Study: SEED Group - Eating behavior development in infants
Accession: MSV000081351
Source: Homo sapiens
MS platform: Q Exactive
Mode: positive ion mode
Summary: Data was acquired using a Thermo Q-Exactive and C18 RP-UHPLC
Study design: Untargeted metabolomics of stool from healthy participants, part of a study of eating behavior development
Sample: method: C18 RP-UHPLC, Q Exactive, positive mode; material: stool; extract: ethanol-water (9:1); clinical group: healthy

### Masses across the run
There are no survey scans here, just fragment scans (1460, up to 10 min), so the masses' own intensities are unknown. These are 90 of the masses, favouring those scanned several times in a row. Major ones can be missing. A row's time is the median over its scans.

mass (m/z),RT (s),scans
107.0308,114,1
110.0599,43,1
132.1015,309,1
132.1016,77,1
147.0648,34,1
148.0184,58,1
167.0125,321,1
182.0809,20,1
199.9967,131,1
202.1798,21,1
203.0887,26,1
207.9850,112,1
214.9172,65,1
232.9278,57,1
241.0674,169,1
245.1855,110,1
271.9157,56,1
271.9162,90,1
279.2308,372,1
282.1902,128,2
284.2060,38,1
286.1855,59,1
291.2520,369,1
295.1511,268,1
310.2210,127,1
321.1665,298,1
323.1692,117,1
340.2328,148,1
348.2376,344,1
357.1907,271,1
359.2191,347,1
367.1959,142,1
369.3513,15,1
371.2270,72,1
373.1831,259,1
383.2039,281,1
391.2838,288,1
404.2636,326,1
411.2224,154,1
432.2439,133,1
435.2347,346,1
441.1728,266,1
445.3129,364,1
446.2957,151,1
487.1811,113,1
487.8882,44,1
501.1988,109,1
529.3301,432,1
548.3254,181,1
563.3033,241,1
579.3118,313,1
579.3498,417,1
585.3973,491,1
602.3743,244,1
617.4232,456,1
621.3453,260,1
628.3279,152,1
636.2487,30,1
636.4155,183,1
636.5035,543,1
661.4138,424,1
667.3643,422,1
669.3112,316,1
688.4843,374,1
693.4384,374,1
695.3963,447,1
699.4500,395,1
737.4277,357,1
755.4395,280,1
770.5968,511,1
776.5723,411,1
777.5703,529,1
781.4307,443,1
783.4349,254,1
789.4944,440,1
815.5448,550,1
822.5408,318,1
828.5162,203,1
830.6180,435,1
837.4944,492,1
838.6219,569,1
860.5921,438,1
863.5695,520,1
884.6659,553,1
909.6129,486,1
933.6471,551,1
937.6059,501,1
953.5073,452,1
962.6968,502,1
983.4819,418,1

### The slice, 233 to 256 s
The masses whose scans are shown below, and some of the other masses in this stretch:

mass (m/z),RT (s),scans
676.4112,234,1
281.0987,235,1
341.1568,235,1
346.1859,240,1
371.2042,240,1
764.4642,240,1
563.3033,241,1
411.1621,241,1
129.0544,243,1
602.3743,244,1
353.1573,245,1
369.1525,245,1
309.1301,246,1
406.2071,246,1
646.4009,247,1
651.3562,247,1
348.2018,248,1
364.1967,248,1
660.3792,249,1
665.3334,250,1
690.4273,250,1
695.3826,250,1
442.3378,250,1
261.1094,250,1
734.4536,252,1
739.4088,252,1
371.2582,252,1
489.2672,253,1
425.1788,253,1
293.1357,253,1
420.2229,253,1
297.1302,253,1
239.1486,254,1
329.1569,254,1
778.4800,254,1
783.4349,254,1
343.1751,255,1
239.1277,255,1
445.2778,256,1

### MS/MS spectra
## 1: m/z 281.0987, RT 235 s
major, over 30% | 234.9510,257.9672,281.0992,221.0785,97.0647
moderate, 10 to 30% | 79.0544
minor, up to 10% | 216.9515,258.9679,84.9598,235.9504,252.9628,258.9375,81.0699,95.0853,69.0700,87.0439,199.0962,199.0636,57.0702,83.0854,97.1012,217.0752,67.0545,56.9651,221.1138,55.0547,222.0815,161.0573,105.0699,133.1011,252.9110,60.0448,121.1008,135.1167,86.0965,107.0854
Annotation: Tentative composition C12H18NaO6+. This scan alone may not settle the call. Much of the strong signal is not assigned to this ion.

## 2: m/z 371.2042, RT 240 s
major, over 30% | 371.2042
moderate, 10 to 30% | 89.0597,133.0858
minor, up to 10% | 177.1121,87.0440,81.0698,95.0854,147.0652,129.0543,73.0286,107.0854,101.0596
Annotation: Tentative composition C22H28NO4+. The selected precursor is its M+1 isotope peak. Estimated probability 0.73.

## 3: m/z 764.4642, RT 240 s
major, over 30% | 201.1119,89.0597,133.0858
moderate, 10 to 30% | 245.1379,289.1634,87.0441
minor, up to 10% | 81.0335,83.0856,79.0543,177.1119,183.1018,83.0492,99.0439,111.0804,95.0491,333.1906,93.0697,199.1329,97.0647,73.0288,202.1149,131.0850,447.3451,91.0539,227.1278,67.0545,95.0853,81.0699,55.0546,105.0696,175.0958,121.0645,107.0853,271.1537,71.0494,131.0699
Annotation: Ion C34H70NO17+, likely [M+NH4]+ of C34H66O17; structure open. Estimated probability 0.80.
Peak formulas, by exact mass:
73.0288 C3H5O2+
79.0543 C6H7+
81.0335 C5H5O+
83.0492 C5H7O+
83.0856 C6H11+
87.0441 C4H7O2+
89.0597 C4H9O2+
93.0697 C7H9+
95.0491 C6H7O+
97.0647 C6H9O+
99.0439 C5H7O2+
111.0804 C7H11O+
177.1119 C8H17O4+
183.1018 C10H15O3+
199.1329 C11H19O3+
201.1119 C10H17O4+
245.1379 C12H21O5+
289.1634 C14H25O6+
333.1906 C16H29O7+
Structure candidates for C34H66O17 [M+NH4]+, most likely first:
O=C(O)CCCCCCC(=O)OCCOCCOCCOCCOCCOCCOCCOCCOCCOCCOCCOCCOCCO (in silico) (0.15)
not listed (0.85)

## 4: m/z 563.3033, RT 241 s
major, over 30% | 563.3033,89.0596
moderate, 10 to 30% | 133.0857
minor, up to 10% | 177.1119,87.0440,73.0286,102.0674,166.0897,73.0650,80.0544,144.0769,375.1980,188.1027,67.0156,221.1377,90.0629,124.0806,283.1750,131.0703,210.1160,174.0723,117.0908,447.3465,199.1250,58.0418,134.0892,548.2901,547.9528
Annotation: Ion C25H48NaO12+, likely [M+Na]+ of C25H48O12; structure open. Another ion of the same compound would help confirm this. Estimated probability 0.80.
Peak formulas, by exact mass:
67.0156 C2H4NaO+
73.0286 C3H5O2+
73.0650 C4H9O+
87.0440 C4H7O2+
89.0596 C4H9O2+
177.1119 C8H17O4+
221.1377 C10H21O5+
375.1980 C16H32NaO8+ (C9H16O4 lost)
563.3033 C25H48NaO12+ precursor

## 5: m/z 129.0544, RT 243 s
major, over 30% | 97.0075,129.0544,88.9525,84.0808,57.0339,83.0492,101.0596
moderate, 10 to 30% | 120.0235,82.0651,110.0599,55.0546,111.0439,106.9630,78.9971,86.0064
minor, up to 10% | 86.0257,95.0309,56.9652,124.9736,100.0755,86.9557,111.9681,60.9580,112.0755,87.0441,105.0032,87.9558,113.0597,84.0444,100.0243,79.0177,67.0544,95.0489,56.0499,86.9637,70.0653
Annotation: Neutral losses: H2O to 111.0439, CO to 101.0596, CH2O2 to 83.0492, C2H2O3 to 55.0546. Fragments with one fitting formula: 101.0596 C5H9O2+, 83.0492 C5H7O+, 57.0339 C3H5O+, 55.0546 C4H7+.

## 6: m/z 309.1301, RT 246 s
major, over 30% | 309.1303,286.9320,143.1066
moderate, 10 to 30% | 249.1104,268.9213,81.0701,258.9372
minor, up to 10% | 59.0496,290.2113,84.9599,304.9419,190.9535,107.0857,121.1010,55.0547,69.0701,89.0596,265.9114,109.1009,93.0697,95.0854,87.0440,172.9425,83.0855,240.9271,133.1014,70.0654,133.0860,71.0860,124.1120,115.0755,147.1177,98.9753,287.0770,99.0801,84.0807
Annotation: Ion formula C14H22NaO6+; adduct and structure open. This scan alone may not settle the call.

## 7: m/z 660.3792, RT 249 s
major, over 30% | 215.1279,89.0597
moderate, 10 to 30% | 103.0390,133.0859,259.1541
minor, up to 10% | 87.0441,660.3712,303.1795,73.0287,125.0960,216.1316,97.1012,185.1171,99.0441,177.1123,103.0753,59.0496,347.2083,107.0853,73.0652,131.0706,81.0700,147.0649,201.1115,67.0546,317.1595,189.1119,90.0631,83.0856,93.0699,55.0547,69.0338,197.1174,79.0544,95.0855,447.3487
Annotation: Ion C29H58NO15+, likely [M+NH4]+ of C29H54O15; structure open. Estimated probability 0.97. Likely class: Carboxylic acids and derivatives.
Peak formulas, by exact mass:
73.0287 C3H5O2+
87.0441 C4H7O2+
89.0597 C4H9O2+
97.1012 C7H13+
99.0441 C5H7O2+
103.0390 C4H7O3+
125.0960 C8H13O+
177.1123 C8H17O4+
185.1171 C10H17O3+
215.1279 C11H19O4+
259.1541 C13H23O5+
303.1795 C15H27O6+
Structure candidates for C29H54O15 [M+NH4]+, most likely first:
O=C(O)CCCCCCCC(=O)OCCOCCOCCOCCOCCOCCOCCOCCOCCOCC(=O)O (in silico) (0.22)
not listed (0.78)

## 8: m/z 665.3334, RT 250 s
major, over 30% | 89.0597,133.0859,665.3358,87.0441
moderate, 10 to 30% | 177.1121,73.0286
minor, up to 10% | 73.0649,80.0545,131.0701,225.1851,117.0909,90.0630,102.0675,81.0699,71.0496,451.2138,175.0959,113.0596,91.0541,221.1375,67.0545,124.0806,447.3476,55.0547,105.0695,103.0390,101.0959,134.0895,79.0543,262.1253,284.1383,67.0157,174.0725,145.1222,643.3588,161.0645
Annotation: Comes out with scan 7, and the two masses fit one molecule, C29H54O15, as [M+NH4]+ there and [M+Na]+ here. That would make the ion C29H54NaO15+.
Peak formulas, by exact mass:
71.0496 C4H7O+
73.0286 C3H5O2+
73.0649 C4H9O+
81.0699 C6H9+
87.0441 C4H7O2+
89.0597 C4H9O2+
113.0596 C6H9O2+
117.0909 C6H13O2+
131.0701 C6H11O3+
175.0959 C8H15O4+
177.1121 C8H17O4+
225.1851 C14H25O2+
451.2138 C18H36NaO11+
665.3358 C29H54NaO15+ precursor

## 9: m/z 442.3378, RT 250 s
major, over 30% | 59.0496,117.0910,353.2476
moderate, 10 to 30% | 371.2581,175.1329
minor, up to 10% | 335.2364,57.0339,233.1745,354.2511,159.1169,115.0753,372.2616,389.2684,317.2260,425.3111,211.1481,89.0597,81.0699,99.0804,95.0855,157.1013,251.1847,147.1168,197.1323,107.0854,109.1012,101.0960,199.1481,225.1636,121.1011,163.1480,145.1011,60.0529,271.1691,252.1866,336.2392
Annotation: Tentative composition C21H48NO8+. Another ion of the same compound would help confirm this. Estimated probability 0.83.
Peak formulas, by exact mass:
57.0339 C3H5O+
59.0496 C3H7O+
117.0910 C6H13O2+
175.1329 C9H19O3+
233.1745 C12H25O4+

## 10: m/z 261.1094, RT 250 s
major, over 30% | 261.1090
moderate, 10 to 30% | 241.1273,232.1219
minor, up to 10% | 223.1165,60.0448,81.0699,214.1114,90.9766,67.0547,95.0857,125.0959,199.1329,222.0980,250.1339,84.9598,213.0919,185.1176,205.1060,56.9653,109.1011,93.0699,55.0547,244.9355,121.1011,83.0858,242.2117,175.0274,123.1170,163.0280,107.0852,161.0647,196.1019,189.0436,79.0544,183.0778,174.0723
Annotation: Tentative composition C13H18NaO4+. Another ion of the same compound would help confirm this.

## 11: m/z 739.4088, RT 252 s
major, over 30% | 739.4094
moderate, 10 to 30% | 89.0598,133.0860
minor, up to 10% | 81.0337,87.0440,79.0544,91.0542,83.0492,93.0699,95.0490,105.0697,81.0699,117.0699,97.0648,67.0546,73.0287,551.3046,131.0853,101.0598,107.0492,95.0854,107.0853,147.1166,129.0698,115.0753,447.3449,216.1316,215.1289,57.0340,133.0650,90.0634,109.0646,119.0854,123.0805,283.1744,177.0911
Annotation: Ion C33H64NaO16+, likely [M+Na]+ of C33H64O16; structure open. Another ion of the same compound would help confirm this. Estimated probability 0.80.
Peak formulas, by exact mass:
57.0340 C3H5O+
67.0546 C5H7+
73.0287 C3H5O2+
79.0544 C6H7+
81.0337 C5H5O+
81.0699 C6H9+
83.0492 C5H7O+
87.0440 C4H7O2+
89.0598 C4H9O2+
91.0542 C7H7+
93.0699 C7H9+
95.0490 C6H7O+
95.0854 C7H11+
97.0648 C6H9O+
101.0598 C5H9O2+
105.0697 C8H9+
107.0492 C7H7O+
107.0853 C8H11+
109.0646 C7H9O+
115.0753 C6H11O2+
117.0699 C9H9+
119.0854 C9H11+
129.0698 C10H9+
131.0853 C10H11+
133.0650 C9H9O+
147.1166 C11H15+
447.3449 C26H48NaO4+
739.4094 C33H64NaO16+ precursor

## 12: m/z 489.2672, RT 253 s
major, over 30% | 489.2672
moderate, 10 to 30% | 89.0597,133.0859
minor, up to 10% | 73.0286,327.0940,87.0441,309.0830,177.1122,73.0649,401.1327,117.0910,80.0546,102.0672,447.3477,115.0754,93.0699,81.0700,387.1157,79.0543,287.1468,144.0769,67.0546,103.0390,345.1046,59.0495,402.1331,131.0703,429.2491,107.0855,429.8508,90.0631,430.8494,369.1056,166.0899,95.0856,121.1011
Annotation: Tentative composition C22H42NaO10+. Another ion of the same compound would help confirm this. Estimated probability 0.55.
Peak formulas, by exact mass:
59.0495 C3H7O+
67.0546 C5H7+
73.0286 C3H5O2+
73.0649 C4H9O+
79.0543 C6H7+
81.0700 C6H9+
87.0441 C4H7O2+
89.0597 C4H9O2+
93.0699 C7H9+
103.0390 C4H7O3+
115.0754 C6H11O2+
117.0910 C6H13O2+
177.1122 C8H17O4+
287.1468 C12H24NaO6+
489.2672 C22H42NaO10+ precursor

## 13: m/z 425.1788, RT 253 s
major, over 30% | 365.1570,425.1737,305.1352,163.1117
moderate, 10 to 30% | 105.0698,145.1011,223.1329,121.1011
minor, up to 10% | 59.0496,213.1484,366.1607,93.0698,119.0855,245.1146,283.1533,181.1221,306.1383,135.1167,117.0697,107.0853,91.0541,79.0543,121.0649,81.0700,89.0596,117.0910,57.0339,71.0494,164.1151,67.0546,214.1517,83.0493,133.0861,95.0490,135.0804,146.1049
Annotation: Neutral losses: C2H4O2 to 365.1570. Fragments with one fitting formula: 163.1117 C11H15O+, 145.1011 C11H13+, 121.1011 C9H13+, 119.0855 C9H11+, 105.0698 C8H9+, 93.0698 C7H9+, 59.0496 C3H7O+. Candidate ion formulas, none certain: C20H24F3N4O3+, score 0.08.

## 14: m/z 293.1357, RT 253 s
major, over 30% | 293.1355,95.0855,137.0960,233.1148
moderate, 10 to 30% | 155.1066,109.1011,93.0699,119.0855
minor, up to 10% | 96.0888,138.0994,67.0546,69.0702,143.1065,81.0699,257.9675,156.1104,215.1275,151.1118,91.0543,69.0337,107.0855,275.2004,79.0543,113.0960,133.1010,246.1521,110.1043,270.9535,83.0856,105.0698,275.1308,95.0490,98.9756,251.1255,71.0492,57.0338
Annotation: Tentative composition C14H22NaO5+. Estimated probability 0.55.
Peak formulas, by exact mass:
67.0546 C5H7+
69.0337 C4H5O+
69.0702 C5H9+
79.0543 C6H7+
81.0699 C6H9+
91.0543 C7H7+
93.0699 C7H9+
95.0855 C7H11+ (C7H11NaO5 lost)
107.0855 C8H11+ (C6H11NaO5 lost)
109.1011 C8H13+ (C6H9NaO5 lost)
113.0960 C7H13O+ (C7H9NaO4 lost)
119.0855 C9H11+ (C5H11NaO5 lost)
137.0960 C9H13O+ (C5H9NaO4 lost)
143.1065 C8H15O2+ (C6H7NaO3 lost)
151.1118 C10H15O+ (C4H7NaO4 lost)
155.1066 C9H15O2+ (C5H7NaO3 lost)
215.1275 C11H19O4+ (C3H3NaO lost)
233.1148 C12H18NaO3+ (C2H4O2 lost)
293.1355 C14H22NaO5+ precursor

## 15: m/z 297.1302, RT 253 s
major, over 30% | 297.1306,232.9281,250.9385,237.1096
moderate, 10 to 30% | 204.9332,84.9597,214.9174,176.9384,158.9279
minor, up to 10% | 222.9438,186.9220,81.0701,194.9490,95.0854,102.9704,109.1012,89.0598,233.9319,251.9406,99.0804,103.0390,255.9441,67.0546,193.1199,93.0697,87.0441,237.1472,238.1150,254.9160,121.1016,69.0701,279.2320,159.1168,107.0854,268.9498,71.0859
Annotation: Tentative composition C13H22NaO6+. Another ion of the same compound would help confirm this. Much of the strong signal is not assigned to this ion.

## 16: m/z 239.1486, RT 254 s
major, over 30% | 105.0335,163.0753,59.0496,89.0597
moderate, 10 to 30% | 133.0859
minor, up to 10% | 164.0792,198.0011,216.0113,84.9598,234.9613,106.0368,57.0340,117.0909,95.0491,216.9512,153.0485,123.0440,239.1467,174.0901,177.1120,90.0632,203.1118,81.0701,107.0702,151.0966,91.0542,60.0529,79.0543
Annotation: Tentatively pentaethylene glycol, OCCOCCOCCOCCOCCO (C10H22O6, [M+H]+). Estimated probability 0.52.
Peak formulas, by exact mass:
59.0496 C3H7O+ (C7H16O5 lost)
89.0597 C4H9O2+ (C6H14O4 lost)
105.0335 C7H5O+
239.1467 C10H23O6+ precursor
Structure candidates for C10H22O6 [M+H]+, most likely first:
pentaethylene glycol, OCCOCCOCCOCCOCCO (0.52)
not listed (0.48)

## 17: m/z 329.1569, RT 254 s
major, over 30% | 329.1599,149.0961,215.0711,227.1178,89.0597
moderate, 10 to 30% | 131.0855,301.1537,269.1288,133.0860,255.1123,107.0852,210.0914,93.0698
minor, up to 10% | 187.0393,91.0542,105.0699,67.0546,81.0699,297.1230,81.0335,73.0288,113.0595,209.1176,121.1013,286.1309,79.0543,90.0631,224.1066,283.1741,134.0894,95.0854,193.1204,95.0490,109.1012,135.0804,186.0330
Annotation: Tentative composition C16H25O7+. The call may need more than this one scan. Estimated probability 0.54.
Peak formulas, by exact mass:
67.0546 C5H7+
73.0288 C3H5O2+
79.0543 C6H7+
81.0335 C5H5O+
81.0699 C6H9+
89.0597 C4H9O2+
91.0542 C7H7+
93.0698 C7H9+
95.0490 C6H7O+
95.0854 C7H11+
105.0699 C8H9+
107.0852 C8H11+
109.1012 C8H13+
113.0595 C6H9O2+
121.1013 C9H13+
131.0855 C10H11+ (C6H14O7 lost)
135.0804 C9H11O+ (C7H14O6 lost)
149.0961 C10H13O+ (C6H12O6 lost)
209.1176 C12H17O3+ (C4H8O4 lost)
215.0711 C13H11O3+
329.1599 C16H25O7+ precursor
Structure candidates for C16H24O7 [M+H]+, most likely first:
Rhododendrin, CC(CCc1ccc(O)cc1)OC1OC(CO)C(O)C(O)C1O (0.17)
CC(O)CCc1ccc(OC2OC(CO)C(O)C(O)C2O)cc1 (0.05)
not listed (0.78)

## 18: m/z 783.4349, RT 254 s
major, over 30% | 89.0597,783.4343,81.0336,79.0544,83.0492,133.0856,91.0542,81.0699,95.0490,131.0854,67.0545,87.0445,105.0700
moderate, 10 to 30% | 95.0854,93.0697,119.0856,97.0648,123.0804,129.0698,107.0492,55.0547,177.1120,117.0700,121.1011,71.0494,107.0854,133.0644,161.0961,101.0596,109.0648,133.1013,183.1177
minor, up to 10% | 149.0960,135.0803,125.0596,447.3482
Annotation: Ion C35H68NaO17+, likely [M+Na]+ of C35H68O17; structure open. Another ion of the same compound would help confirm this. Estimated probability 0.89.
Peak formulas, by exact mass:
55.0547 C4H7+
67.0545 C5H7+
71.0494 C4H7O+
79.0544 C6H7+
81.0336 C5H5O+
81.0699 C6H9+
83.0492 C5H7O+
87.0445 C4H7O2+
89.0597 C4H9O2+
91.0542 C7H7+
93.0697 C7H9+
95.0490 C6H7O+
95.0854 C7H11+
97.0648 C6H9O+
101.0596 C5H9O2+
105.0700 C8H9+
107.0492 C7H7O+
107.0854 C8H11+
109.0648 C7H9O+
117.0700 C9H9+
119.0856 C9H11+
121.1011 C9H13+
123.0804 C8H11O+
125.0596 C7H9O2+
129.0698 C10H9+
131.0854 C10H11+
133.0644 C9H9O+
135.0803 C9H11O+
149.0960 C10H13O+
161.0961 C11H13O+
177.1120 C8H17O4+
183.1177 C14H15+
783.4343 C35H68NaO17+ precursor

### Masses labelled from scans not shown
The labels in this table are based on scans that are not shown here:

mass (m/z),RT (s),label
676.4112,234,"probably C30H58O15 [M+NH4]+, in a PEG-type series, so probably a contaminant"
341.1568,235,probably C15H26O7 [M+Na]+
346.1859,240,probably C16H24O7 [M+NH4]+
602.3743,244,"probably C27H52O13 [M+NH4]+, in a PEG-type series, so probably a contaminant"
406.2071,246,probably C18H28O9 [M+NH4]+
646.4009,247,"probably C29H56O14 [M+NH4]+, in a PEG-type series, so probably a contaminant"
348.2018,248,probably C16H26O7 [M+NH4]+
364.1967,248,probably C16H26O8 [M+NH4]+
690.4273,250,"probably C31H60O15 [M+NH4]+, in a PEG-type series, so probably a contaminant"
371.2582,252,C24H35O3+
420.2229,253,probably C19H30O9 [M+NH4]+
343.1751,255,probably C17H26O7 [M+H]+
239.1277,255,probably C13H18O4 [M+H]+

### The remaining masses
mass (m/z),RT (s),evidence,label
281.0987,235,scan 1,tentatively C12H18NaO6+ (the spectrum may be mixed)
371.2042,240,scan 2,perhaps an isotope peak of C22H28NO4+
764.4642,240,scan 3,probably C34H66O17 [M+NH4]+
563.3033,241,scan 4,probably C25H48O12 [M+Na]+
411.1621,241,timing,probably [M+Na]+ of the molecule that gives 406.2071 (C18H28O9)
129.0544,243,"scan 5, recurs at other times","no label (perhaps background, or a peak's tail)"
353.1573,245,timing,probably [M+Na]+ of the molecule that gives 348.2018 (C16H26O7)
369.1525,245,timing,probably [M+Na]+ of the molecule that gives 364.1967 (C16H26O8)
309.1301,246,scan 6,probably C14H22NaO6+
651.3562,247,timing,"probably [M+Na]+ of the molecule that gives 646.4009 (C29H56O14), in a PEG-type series, so probably a contaminant"
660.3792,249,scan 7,probably C29H54O15 [M+NH4]+
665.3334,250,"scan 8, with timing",probably [M+Na]+ of the molecule that gives 660.3792 (C29H54O15)
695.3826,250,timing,"probably [M+Na]+ of the molecule that gives 690.4273 (C31H60O15), in a PEG-type series, so probably a contaminant"
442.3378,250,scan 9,tentatively C21H48NO8+
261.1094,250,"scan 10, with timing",probably [M+Na]+ of the molecule that gives 239.1277 (C13H18O4)
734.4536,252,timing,probably [M+NH4]+ of the molecule that gives 739.4088 (C33H64O16)
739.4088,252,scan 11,probably C33H64O16 [M+Na]+
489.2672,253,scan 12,tentatively C22H42NaO10+
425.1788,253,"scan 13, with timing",probably [M+Na]+ of the molecule that gives 420.2229 (C19H30O9)
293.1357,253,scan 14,tentatively C14H22NaO5+
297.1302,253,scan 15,tentatively C13H22NaO6+ (the spectrum may be mixed)
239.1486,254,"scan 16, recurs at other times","tentatively pentaethylene glycol, C10H22O6 [M+H]+, usually a lab contaminant (perhaps background, or a peak's tail)"
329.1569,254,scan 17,tentatively C16H25O7+
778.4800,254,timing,probably [M+NH4]+ of the molecule that gives 783.4349 (C35H68O17)
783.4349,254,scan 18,probably C35H68O17 [M+Na]+
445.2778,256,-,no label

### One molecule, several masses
- At 246 s, 2 masses probably come from one molecule, C18H28O9: 406.2071 [M+NH4]+ and 411.1621 [M+Na]+.
- At 247 s, 2 masses probably come from one molecule, C29H56O14, in a PEG-type series, so probably a contaminant: 646.4009 [M+NH4]+ and 651.3562 [M+Na]+.
- At 248 s, 2 masses probably come from one molecule, C16H26O7: 348.2018 [M+NH4]+ and 353.1573 [M+Na]+.
- At 248 s, 2 masses probably come from one molecule, C16H26O8: 364.1967 [M+NH4]+ and 369.1525 [M+Na]+.
- At 249 s, 2 masses probably come from one molecule, C29H54O15: 660.3792 [M+NH4]+ and 665.3334 [M+Na]+.
- At 250 s, 2 masses probably come from one molecule, C31H60O15, in a PEG-type series, so probably a contaminant: 690.4273 [M+NH4]+ and 695.3826 [M+Na]+.
- At 252 s, 2 masses probably come from one molecule, C33H64O16: 739.4088 [M+Na]+ and 734.4536 [M+NH4]+.
- At 253 s, 2 masses probably come from one molecule, C19H30O9: 420.2229 [M+NH4]+ and 425.1788 [M+Na]+.
- At 254 s, 2 masses probably come from one molecule, C35H68O17: 783.4349 [M+Na]+ and 778.4800 [M+NH4]+.
- At 255 s, 2 masses probably come from one molecule, C13H18O4: 239.1277 [M+H]+ and 261.1094 [M+Na]+.